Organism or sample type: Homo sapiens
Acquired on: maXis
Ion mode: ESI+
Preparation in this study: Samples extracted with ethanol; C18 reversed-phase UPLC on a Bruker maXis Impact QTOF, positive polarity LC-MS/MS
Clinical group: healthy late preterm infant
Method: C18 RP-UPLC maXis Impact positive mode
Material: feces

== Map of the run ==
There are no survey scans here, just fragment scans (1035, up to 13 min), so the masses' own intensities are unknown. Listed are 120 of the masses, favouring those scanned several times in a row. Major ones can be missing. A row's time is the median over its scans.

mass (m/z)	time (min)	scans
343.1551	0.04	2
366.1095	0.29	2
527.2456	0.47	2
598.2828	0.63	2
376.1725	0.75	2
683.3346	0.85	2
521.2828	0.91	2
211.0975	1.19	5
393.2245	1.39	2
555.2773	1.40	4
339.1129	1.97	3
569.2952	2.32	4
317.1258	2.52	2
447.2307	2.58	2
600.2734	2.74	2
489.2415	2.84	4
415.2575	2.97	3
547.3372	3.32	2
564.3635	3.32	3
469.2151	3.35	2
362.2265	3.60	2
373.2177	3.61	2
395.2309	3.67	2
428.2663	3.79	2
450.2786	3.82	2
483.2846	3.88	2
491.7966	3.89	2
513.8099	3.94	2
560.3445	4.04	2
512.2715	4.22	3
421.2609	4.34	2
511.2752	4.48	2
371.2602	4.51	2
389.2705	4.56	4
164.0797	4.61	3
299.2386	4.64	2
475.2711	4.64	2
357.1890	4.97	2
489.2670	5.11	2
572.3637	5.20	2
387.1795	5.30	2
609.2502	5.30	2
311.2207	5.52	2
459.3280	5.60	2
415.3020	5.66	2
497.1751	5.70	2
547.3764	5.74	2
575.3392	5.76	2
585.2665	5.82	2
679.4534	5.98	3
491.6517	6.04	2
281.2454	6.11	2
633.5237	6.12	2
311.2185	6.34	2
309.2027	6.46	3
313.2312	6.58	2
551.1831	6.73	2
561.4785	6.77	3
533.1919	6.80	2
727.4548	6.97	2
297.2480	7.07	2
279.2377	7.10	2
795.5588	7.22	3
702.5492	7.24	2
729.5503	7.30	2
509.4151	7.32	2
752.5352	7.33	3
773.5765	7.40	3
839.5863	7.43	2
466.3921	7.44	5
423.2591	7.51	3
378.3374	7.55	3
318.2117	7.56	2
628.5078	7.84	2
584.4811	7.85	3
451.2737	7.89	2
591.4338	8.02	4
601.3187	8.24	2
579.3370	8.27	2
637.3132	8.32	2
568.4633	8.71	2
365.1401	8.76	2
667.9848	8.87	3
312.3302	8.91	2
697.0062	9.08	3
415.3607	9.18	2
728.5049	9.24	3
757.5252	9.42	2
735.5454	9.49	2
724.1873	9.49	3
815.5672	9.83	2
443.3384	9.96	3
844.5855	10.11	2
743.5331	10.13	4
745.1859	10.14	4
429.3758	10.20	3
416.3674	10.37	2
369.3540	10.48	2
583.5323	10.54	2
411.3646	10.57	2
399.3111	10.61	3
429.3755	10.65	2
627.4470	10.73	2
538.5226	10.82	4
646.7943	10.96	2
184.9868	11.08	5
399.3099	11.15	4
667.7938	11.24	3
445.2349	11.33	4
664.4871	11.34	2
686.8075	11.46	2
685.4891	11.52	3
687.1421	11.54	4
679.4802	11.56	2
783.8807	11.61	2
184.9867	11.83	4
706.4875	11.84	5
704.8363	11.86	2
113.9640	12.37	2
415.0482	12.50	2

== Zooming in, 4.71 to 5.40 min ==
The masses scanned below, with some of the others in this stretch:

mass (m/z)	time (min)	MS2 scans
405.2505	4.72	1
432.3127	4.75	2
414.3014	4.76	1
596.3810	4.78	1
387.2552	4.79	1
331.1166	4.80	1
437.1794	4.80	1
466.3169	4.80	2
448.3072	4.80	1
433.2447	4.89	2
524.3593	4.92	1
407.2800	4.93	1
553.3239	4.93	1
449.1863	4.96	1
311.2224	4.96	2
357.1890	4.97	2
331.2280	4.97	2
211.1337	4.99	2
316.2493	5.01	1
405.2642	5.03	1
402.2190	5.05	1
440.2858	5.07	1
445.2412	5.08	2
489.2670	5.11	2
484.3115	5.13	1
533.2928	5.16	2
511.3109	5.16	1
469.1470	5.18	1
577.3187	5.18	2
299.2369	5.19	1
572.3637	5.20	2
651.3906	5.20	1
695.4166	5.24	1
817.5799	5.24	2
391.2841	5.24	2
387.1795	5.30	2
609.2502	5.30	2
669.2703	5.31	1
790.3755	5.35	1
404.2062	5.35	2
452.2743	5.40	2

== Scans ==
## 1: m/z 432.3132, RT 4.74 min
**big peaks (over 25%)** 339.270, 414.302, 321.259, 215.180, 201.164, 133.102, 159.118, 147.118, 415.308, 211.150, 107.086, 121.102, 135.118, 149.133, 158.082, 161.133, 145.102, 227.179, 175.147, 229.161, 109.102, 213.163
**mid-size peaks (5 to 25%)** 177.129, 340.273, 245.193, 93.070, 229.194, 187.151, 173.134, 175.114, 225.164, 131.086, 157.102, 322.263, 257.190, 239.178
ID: [M+H-H2O]+ of glycodeoxycholic acid (C26H43NO5); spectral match. CC(CCC(=O)NCC(=O)O)C1CCC2C3CCC4CC(O)CCC4(C)C3CC(O)C12C Ambiguous: Glycoursodeoxycholic acid (CC(CCC(=O)NCC(=O)O)C1CCC2C3C(O)CC4CC(O)CCC4(C)C3CCC12C) fits too. (Lipids and lipid-like molecules / Steroids and steroid derivatives).
Fragment ions:
  414.302 = C26H40NO3+ (loss of H2O)
  339.270 = C24H35O+ (loss of C2H7NO3)
  321.259 = C24H33+
  257.190 = C18H25O+
  245.193 = C17H25O+
  239.178 = C18H23+
  229.194 = C17H25+
  229.161 = C16H21O+
  227.179 = C17H23+
  225.164 = C17H21+
  215.180 = C16H23+
  213.163 = C16H21+
  211.150 = C16H19+
  201.164 = C15H21+
  187.151 = C14H19+
  177.129 = C12H17O+
  175.147 = C13H19+
  173.134 = C13H17+
  161.133 = C12H17+
  159.118 = C12H15+
  158.082 = C7H12NO3+
  149.133 = C11H17+
  147.118 = C11H15+
  145.102 = C11H13+
  135.118 = C10H15+
  133.102 = C10H13+
  121.102 = C9H13+
  109.102 = C8H13+
  107.086 = C8H11+

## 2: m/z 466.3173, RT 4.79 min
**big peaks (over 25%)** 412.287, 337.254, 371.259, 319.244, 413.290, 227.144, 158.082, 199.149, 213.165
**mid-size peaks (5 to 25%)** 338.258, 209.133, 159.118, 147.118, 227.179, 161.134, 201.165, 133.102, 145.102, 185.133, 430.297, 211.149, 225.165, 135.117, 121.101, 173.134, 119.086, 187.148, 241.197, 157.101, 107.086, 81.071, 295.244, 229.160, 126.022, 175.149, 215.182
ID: C26H43NO6, [M+H]+: glycocholic acid or an isomer (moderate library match). CC(CCC(=O)NCC(=O)O)C1CCC2C3C(O)CC4CC(O)CCC4(C)C3CC(O)C12C Ambiguous: glycohyocholic acid (CC(CCC(=O)NCC(=O)O)C1CCC2C3C(O)C(O)C4CC(O)CCC4(C)C3CCC12C) fits too.
Fragment ions:
  430.297 = C26H40NO4+ (loss of 2 H2O)
  412.287 = C26H38NO3+ (loss of 3 H2O)
  337.254 = C24H33O+
  319.244 = C24H31+
  241.197 = C18H25+
  229.160 = C16H21O+
  227.179 = C17H23+
  227.144 = C16H19O+
  225.165 = C17H21+
  215.182 = C16H23+
  213.165 = C16H21+
  211.149 = C16H19+
  209.133 = C16H17+
  201.165 = C15H21+
  199.149 = C15H19+
  185.133 = C14H17+
  175.149 = C13H19+
  161.134 = C12H17+
  159.118 = C12H15+
  158.082 = C7H12NO3+
  157.101 = C12H13+
  147.118 = C11H15+
  145.102 = C11H13+
  135.117 = C10H15+
  133.102 = C10H13+
  121.101 = C9H13+
  119.086 = C9H11+
  107.086 = C8H11+
  81.071 = C6H9+

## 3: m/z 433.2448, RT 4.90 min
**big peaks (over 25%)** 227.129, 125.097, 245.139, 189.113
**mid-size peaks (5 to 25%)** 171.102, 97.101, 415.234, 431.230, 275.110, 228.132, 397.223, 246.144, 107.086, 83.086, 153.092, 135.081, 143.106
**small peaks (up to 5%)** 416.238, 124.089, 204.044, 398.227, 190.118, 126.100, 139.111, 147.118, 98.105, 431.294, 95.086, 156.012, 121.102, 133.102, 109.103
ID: Tentative composition C21H37O9+.
Fragment ions:
  415.234 = C21H35O8+ (loss of H2O)
  397.223 = C21H33O7+ (loss of 2 H2O)
  245.139 = C12H21O5+
  227.129 = C12H19O4+
  189.113 = C9H17O4+
  171.102 = C9H15O3+
  153.092 = C9H13O2+
  143.106 = C8H15O2+
  135.081 = C9H11O+
  125.097 = C8H13O+
  107.086 = C8H11+
  97.101 = C7H13+
  83.086 = C6H11+

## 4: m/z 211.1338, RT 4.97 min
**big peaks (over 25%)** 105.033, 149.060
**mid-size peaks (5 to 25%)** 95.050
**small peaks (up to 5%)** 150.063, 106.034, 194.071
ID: Likely formula C12H18O3 ([M+H]+, ion C12H19O3+). (p = 0.84).
Fragment ions:
  149.060 = C9H9O2+
  105.033 = C7H5O+
  95.050 = C6H7O+

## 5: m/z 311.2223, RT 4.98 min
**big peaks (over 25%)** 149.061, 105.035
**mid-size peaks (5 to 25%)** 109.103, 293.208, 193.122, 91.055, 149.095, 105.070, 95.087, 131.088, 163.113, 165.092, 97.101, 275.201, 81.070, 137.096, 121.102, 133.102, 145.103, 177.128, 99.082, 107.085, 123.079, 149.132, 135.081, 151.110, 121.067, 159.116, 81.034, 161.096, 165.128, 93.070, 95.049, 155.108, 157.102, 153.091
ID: The ion is C18H31O4+. (p = 0.95).
Fragment ions:
  275.201 = C18H27O2+ (loss of 2 H2O)
  193.122 = C12H17O2+
  177.128 = C12H17O+
  165.128 = C11H17O+
  165.092 = C10H13O2+
  163.113 = C11H15O+
  161.096 = C11H13O+
  159.116 = C12H15+
  157.102 = C12H13+
  155.108 = C9H15O2+
  153.091 = C9H13O2+
  151.110 = C10H15O+
  149.132 = C11H17+
  149.095 = C10H13O+
  149.061 = C9H9O2+
  145.103 = C11H13+
  137.096 = C9H13O+
  135.081 = C9H11O+
  133.102 = C10H13+
  123.079 = C8H11O+
  121.102 = C9H13+
  121.067 = C8H9O+
  109.103 = C8H13+
  107.085 = C8H11+
  105.070 = C8H9+
  105.035 = C7H5O+
  99.082 = C6H11O+
  97.101 = C7H13+
  95.087 = C7H11+
  95.049 = C6H7O+
  93.070 = C7H9+
  91.055 = C7H7+
  81.070 = C6H9+
  81.034 = C5H5O+

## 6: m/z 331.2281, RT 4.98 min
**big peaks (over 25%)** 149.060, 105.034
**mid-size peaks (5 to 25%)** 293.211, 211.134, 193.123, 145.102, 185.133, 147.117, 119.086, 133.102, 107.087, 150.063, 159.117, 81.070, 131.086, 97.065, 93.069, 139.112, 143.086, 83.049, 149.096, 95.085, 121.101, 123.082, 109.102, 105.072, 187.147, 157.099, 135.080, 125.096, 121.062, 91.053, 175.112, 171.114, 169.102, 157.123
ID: Tentative composition C21H31O3+. (p = 0.84).
Fragment ions:
  293.211 = C18H29O3+ (loss of C3H2)
  211.134 = C12H19O3+
  193.123 = C12H17O2+
  187.147 = C14H19+
  185.133 = C14H17+
  175.112 = C12H15O+
  169.102 = C13H13+
  159.117 = C12H15+
  157.123 = C9H17O2+
  149.096 = C10H13O+
  149.060 = C9H9O2+
  147.117 = C11H15+
  145.102 = C11H13+
  143.086 = C11H11+
  139.112 = C9H15O+
  135.080 = C9H11O+
  133.102 = C10H13+
  131.086 = C10H11+
  125.096 = C8H13O+
  123.082 = C8H11O+
  121.101 = C9H13+
  119.086 = C9H11+
  109.102 = C8H13+
  107.087 = C8H11+
  105.072 = C8H9+
  105.034 = C7H5O+
  97.065 = C6H9O+
  95.085 = C7H11+
  93.069 = C7H9+
  91.053 = C7H7+
  83.049 = C5H7O+
  81.070 = C6H9+
Chance of each structure for C21H30O3 [M+H]+:
  0.10 Bezisterim, C#CC1(O)CCC2C3C(O)C=C4CC(O)CCC4(C)C3CCC21C
  0.08 Trestolone acetate, CC(=O)OC1CCC2C3C(C)CC4=CC(=O)CCC4C3CCC12C
  0.82 other

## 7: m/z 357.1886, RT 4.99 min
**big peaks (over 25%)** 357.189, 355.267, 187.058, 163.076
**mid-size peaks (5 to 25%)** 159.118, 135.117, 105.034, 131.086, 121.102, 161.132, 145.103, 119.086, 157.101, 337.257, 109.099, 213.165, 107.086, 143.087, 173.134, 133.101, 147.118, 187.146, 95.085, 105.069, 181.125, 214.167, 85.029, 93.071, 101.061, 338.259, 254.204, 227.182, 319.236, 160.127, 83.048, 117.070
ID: By mass alone: 121.102 C9H13+. Formula: undetermined. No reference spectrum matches.

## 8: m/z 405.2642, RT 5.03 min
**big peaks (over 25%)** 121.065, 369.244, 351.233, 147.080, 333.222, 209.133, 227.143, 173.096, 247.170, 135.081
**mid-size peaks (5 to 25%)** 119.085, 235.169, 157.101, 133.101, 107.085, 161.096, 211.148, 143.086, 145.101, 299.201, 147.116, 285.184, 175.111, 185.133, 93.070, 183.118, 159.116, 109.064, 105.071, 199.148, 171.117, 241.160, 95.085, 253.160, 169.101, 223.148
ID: Likely formula C24H36O5 ([M+H]+, ion C24H37O5+). (p = 0.98). Class: Steroids and steroid derivatives.
Fragment ions:
  369.244 = C24H33O3+ (loss of 2 H2O)
  351.233 = C24H31O2+ (loss of 3 H2O)
  333.222 = C24H29O+
  299.201 = C20H27O2+
  285.184 = C19H25O2+
  247.170 = C16H23O2+
  241.160 = C17H21O+
  235.169 = C15H23O2+
  227.143 = C16H19O+
  211.148 = C16H19+
  209.133 = C16H17+
  199.148 = C15H19+
  185.133 = C14H17+
  183.118 = C14H15+
  175.111 = C12H15O+
  173.096 = C12H13O+
  171.117 = C13H15+
  169.101 = C13H13+
  161.096 = C11H13O+
  159.116 = C12H15+
  157.101 = C12H13+
  147.116 = C11H15+
  147.080 = C10H11O+
  145.101 = C11H13+
  143.086 = C11H11+
  135.081 = C9H11O+
  133.101 = C10H13+
  121.065 = C8H9O+
  119.085 = C9H11+
  109.064 = C7H9O+
  107.085 = C8H11+
  105.071 = C8H9+
  95.085 = C7H11+
  93.070 = C7H9+
Chance of each structure for C24H36O5 [M+H]+:
  0.05 CC(CCC(=O)O)C1CCC2C3CCC4=CC(=O)CC(O)C4(C)C3CC(O)C12C
  0.04 6beta,12alpha-Dihydroxy-3-oxochol-4-en-24-oic Acid, CC(CCC(=O)O)C1CCC2C3CC(O)C4=CC(=O)CCC4(C)C3CC(O)C12C
  0.03 CC(CCC(=O)O)C1CCC2C3C(O)CC4CC(=O)C=CC4(C)C3CC(O)C12C (in silico)
  0.88 other

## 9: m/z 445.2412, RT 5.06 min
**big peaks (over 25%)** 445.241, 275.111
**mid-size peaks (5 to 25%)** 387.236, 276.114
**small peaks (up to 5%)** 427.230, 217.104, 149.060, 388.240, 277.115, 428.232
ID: Ranked ion formulas (unconfirmed): C29H33O4+ 0.71. Under C29H33O4+: assigned ions: 427.230 C29H31O3+, 387.236 C27H31O2+, 275.111 C19H15O2+, 217.104 C17H13+. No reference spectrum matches.

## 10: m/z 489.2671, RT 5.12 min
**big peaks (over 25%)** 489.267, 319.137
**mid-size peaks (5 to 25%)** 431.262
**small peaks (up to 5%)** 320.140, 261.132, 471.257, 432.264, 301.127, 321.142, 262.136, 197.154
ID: Likely formula C22H42O10 ([M+Na]+, ion C22H42NaO10+). (p = 0.78).
Fragment ions:
  489.267 = C22H42NaO10+ (precursor)
  471.257 = C22H40NaO9+ (loss of H2O)
  301.127 = C12H22NaO7+

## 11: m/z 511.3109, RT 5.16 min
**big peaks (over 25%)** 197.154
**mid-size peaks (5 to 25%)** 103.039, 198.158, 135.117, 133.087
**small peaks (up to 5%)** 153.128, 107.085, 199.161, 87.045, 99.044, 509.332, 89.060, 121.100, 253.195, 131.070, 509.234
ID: Tentative composition C24H47O11+. (p = 0.84). Class: Carboxylic acids and derivatives. This ion alone may not settle the call.
Fragment ions:
  197.154 = C12H21O2+
  135.117 = C10H15+
  133.087 = C6H13O3+
  103.039 = C4H7O3+

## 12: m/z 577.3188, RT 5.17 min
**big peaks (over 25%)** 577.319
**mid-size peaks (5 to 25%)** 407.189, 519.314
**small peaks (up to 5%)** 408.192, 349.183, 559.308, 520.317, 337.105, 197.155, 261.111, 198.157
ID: Likely formula C26H50O12 ([M+Na]+, ion C26H50NaO12+). This ion alone may not settle the call. (p = 0.92).
Fragment ions:
  577.319 = C26H50NaO12+ (precursor)
  559.308 = C26H48NaO11+ (loss of H2O)
  197.155 = C12H21O2+

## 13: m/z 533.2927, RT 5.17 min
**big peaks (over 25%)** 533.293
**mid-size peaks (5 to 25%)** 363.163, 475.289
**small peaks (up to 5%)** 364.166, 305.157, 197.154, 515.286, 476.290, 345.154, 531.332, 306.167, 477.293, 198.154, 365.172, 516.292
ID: Likely formula C24H46O11 ([M+Na]+, ion C24H46NaO11+). (p = 0.86). Class: Carboxylic acids and derivatives.
Fragment ions:
  533.293 = C24H46NaO11+ (precursor)
  515.286 = C24H44NaO10+ (loss of H2O)
  345.154 = C14H26NaO8+

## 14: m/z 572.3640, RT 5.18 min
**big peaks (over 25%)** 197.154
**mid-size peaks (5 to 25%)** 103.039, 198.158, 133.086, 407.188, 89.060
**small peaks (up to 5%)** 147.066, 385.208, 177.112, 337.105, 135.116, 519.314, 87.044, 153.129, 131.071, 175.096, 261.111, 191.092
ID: Comes out with scan 12, and the two masses fit one molecule, C26H50O12, as [M+Na]+ there and [M+NH4]+ here. The ion is then C26H54NO12+.
Fragment ions:
  197.154 = C12H21O2+
  147.066 = C6H11O4+
  133.086 = C6H13O3+
  103.039 = C4H7O3+
  89.060 = C4H9O2+

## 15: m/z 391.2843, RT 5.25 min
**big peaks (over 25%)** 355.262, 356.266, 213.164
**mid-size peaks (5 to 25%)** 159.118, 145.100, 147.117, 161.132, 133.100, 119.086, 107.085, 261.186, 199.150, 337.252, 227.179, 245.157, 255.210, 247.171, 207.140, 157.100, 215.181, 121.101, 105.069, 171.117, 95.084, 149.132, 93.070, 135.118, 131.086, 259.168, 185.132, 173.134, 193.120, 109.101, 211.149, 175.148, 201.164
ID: Neutral formula C24H40O5 ([M+H-H2O]+); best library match cholic acid, SMILES CC(CCC(=O)O)C1CCC2C3C(O)CC4CC(O)CCC4(C)C3CC(O)C12C. The spectrum does not separate it from Cygnocholic acid (CC(CCC(=O)O)C1CC(O)C2C3C(O)CC4CC(O)CCC4(C)C3CCC12C).
Fragment ions:
  355.262 = C24H35O2+ (loss of 2 H2O)
  337.252 = C24H33O+ (loss of 3 H2O)
  261.186 = C17H25O2+
  259.168 = C17H23O2+
  255.210 = C19H27+
  247.171 = C16H23O2+
  245.157 = C16H21O2+
  227.179 = C17H23+
  215.181 = C16H23+
  213.164 = C16H21+
  211.149 = C16H19+
  207.140 = C13H19O2+
  201.164 = C15H21+
  199.150 = C15H19+
  185.132 = C14H17+
  175.148 = C13H19+
  173.134 = C13H17+
  171.117 = C13H15+
  161.132 = C12H17+
  159.118 = C12H15+
  149.132 = C11H17+
  147.117 = C11H15+
  145.100 = C11H13+
  135.118 = C10H15+
  133.100 = C10H13+
  131.086 = C10H11+
  121.101 = C9H13+
  119.086 = C9H11+
  107.085 = C8H11+
  105.069 = C8H9+

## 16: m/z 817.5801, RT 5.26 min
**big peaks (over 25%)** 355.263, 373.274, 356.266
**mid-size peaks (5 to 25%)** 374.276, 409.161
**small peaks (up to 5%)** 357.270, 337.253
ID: Comes out with scan 15, and together they fit one molecule, C24H40O5, as [M+H-H2O]+ there and [2M+H]+ here. So this ion is probably C48H81O10+.
Fragment ions:
  373.274 = C24H37O3+
  355.263 = C24H35O2+

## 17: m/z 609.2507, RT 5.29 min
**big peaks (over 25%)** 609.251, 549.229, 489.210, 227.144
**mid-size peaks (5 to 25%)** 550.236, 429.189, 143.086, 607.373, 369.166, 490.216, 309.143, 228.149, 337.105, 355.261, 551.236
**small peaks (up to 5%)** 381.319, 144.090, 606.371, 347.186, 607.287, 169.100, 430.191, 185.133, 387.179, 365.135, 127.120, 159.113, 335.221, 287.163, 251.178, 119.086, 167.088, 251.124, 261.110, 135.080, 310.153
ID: Likely formula C28H42O13 ([M+Na]+, ion C28H42NaO13+). (p = 0.94).
Fragment ions:
  609.251 = C28H42NaO13+ (precursor)
  549.229 = C26H38NaO11+ (loss of C2H4O2)
  429.189 = C22H30NaO7+
  369.166 = C20H26NaO5+
  261.110 = C13H18NaO4+
  251.124 = C12H20NaO4+
  185.133 = C14H17+
  167.088 = C13H11+
  143.086 = C11H11+
  119.086 = C9H11+

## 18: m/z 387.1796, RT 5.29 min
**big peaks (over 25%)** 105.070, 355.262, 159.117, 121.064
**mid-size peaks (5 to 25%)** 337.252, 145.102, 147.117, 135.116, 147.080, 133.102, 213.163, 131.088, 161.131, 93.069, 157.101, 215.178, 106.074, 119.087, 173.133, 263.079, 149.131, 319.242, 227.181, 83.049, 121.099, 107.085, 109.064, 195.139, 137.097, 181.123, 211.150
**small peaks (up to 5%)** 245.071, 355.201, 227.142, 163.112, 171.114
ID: Likely formula C22H26O6 ([M+H]+, ion C22H27O6+). This scan alone may not settle the call. (p = 0.86).
Fragment ions:
  227.181 = C17H23+
  227.142 = C16H19O+
  215.178 = C16H23+
  213.163 = C16H21+
  211.150 = C16H19+
  195.139 = C12H19O2+
  181.123 = C11H17O2+
  173.133 = C13H17+
  163.112 = C11H15O+
  161.131 = C12H17+
  159.117 = C12H15+
  157.101 = C12H13+
  149.131 = C11H17+
  147.117 = C11H15+
  147.080 = C10H11O+
  145.102 = C11H13+
  137.097 = C9H13O+
  135.116 = C10H15+
  133.102 = C10H13+
  131.088 = C10H11+
  121.064 = C8H9O+
  119.087 = C9H11+
  109.064 = C7H9O+
  107.085 = C8H11+
  105.070 = C8H9+
  93.069 = C7H9+
  83.049 = C5H7O+
Chance of each structure for C22H26O6 [M+H]+:
  0.46 Cc1ccc(C2OC3COC(c4ccc(C)cc4)OC3C(C(O)CO)O2)cc1
  0.05 Cc1ccc(C2OCC(C3OC(c4ccc(C)cc4)OC3C(O)CO)O2)cc1
  0.03 Cc1ccc(C2OCC(C(O)C(O)C3COC(c4ccc(C)cc4)O3)O2)cc1
  0.46 other

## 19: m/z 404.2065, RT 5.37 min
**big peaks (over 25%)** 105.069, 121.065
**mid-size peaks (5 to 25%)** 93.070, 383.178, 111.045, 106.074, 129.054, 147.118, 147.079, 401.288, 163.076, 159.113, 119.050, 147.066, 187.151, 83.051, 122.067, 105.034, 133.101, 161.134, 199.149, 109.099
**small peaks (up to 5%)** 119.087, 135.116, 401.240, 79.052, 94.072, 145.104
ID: Comes out with scan 18, and the two masses fit one molecule, C22H26O6, as [M+H]+ there and [M+NH4]+ here. That would make the ion C22H30NO6+.
Fragment ions:
  199.149 = C15H19+
  187.151 = C14H19+
  163.076 = C10H11O2+
  161.134 = C12H17+
  147.118 = C11H15+
  147.079 = C10H11O+
  147.066 = C6H11O4+
  135.116 = C10H15+
  133.101 = C10H13+
  129.054 = C6H9O3+
  121.065 = C8H9O+
  119.087 = C9H11+
  119.050 = C8H7O+
  111.045 = C6H7O2+
  105.069 = C8H9+
  105.034 = C7H5O+
  93.070 = C7H9+
  83.051 = C5H7O+
Chance of each structure for C22H26O6 [M+NH4]+:
  0.47 Cc1ccc(C2OC3COC(c4ccc(C)cc4)OC3C(C(O)CO)O2)cc1
  0.09 Cc1ccc(C2OCC(C(O)C(O)C3COC(c4ccc(C)cc4)O3)O2)cc1
  0.04 Cc1ccccc1C1OC2COC(c3ccccc3C)OC2C(C(O)CO)O1
  0.03 Cc1ccc(C2OCC(C3OC(c4ccc(C)cc4)OC3C(O)CO)O2)cc1
  0.37 other

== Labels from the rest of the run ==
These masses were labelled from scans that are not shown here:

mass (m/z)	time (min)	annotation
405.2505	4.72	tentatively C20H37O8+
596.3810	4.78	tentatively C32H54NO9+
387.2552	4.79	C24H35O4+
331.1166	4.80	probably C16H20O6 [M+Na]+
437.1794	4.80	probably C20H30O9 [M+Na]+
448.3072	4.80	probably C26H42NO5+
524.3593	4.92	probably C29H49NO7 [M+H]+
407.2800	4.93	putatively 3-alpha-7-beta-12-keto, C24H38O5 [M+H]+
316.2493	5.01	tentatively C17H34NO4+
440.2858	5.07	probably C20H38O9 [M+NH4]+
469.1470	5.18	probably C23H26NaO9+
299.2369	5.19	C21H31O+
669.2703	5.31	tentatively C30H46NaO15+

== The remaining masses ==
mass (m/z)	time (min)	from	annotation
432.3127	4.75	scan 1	putatively glycodeoxycholic acid or an isomer, C26H43NO5 [M+H-H2O]+
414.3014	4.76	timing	probably [M+H-2H2O]+ of the molecule that gives 432.3127 (putatively glycodeoxycholic acid or an isomer)
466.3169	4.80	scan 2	tentatively glycocholic acid or an isomer, C26H43NO6 [M+H]+
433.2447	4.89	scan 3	tentatively C21H37O9+
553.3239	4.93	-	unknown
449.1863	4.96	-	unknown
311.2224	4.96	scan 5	C18H31O4+
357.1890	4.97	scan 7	unknown
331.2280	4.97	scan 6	tentatively C21H31O3+
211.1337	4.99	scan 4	probably C12H18O3 [M+H]+
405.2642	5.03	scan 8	probably C24H36O5 [M+H]+
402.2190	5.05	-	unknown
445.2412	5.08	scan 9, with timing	probably [M+Na]+ of the molecule that gives 440.2858 (C20H38O9)
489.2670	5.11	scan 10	probably C22H42O10 [M+Na]+
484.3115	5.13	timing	probably [M+NH4]+ of the molecule that gives 489.2670 (C22H42O10)
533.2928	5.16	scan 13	probably C24H46O11 [M+Na]+
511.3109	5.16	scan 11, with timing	probably [M+H]+ of the molecule that gives 533.2928 (C24H46O11)
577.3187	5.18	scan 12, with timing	probably [M+Na]+ of the molecule that gives 572.3637 (C26H50O12)
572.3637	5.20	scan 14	probably C26H50O12 [M+NH4]+
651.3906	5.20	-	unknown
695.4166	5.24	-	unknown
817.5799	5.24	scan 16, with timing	probably [2M+H]+ of the molecule that gives 391.2841 (putatively cholic acid or an isomer)
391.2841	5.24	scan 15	putatively cholic acid or an isomer, C24H40O5 [M+H-H2O]+
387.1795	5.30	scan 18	probably C22H26O6 [M+H]+
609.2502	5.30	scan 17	probably C28H42O13 [M+Na]+
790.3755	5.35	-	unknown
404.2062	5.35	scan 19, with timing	probably [M+NH4]+ of the molecule that gives 387.1795 (C22H26O6)
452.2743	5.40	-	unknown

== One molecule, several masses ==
- At 4.75 min, 2 masses probably come from one molecule, putatively glycodeoxycholic acid or an isomer (C26H43NO5): 432.3127 [M+H-H2O]+ and 414.3014 [M+H-2H2O]+.
- At 5.07 min, 2 masses probably come from one molecule, C20H38O9: 440.2858 [M+NH4]+ and 445.2412 [M+Na]+.
- At 5.11 min, 2 masses probably come from one molecule, C22H42O10: 489.2670 [M+Na]+ and 484.3115 [M+NH4]+.
- At 5.16 min, 2 masses probably come from one molecule, C24H46O11: 533.2928 [M+Na]+ and 511.3109 [M+H]+.
- At 5.20 min, 2 masses probably come from one molecule, C26H50O12: 572.3637 [M+NH4]+ and 577.3187 [M+Na]+.
- At 5.24 min, 2 masses probably come from one molecule, putatively cholic acid or an isomer (C24H40O5): 391.2841 [M+H-H2O]+ and 817.5799 [2M+H]+.
- At 5.30 min, 2 masses probably come from one molecule, C22H26O6: 387.1795 [M+H]+ and 404.2062 [M+NH4]+.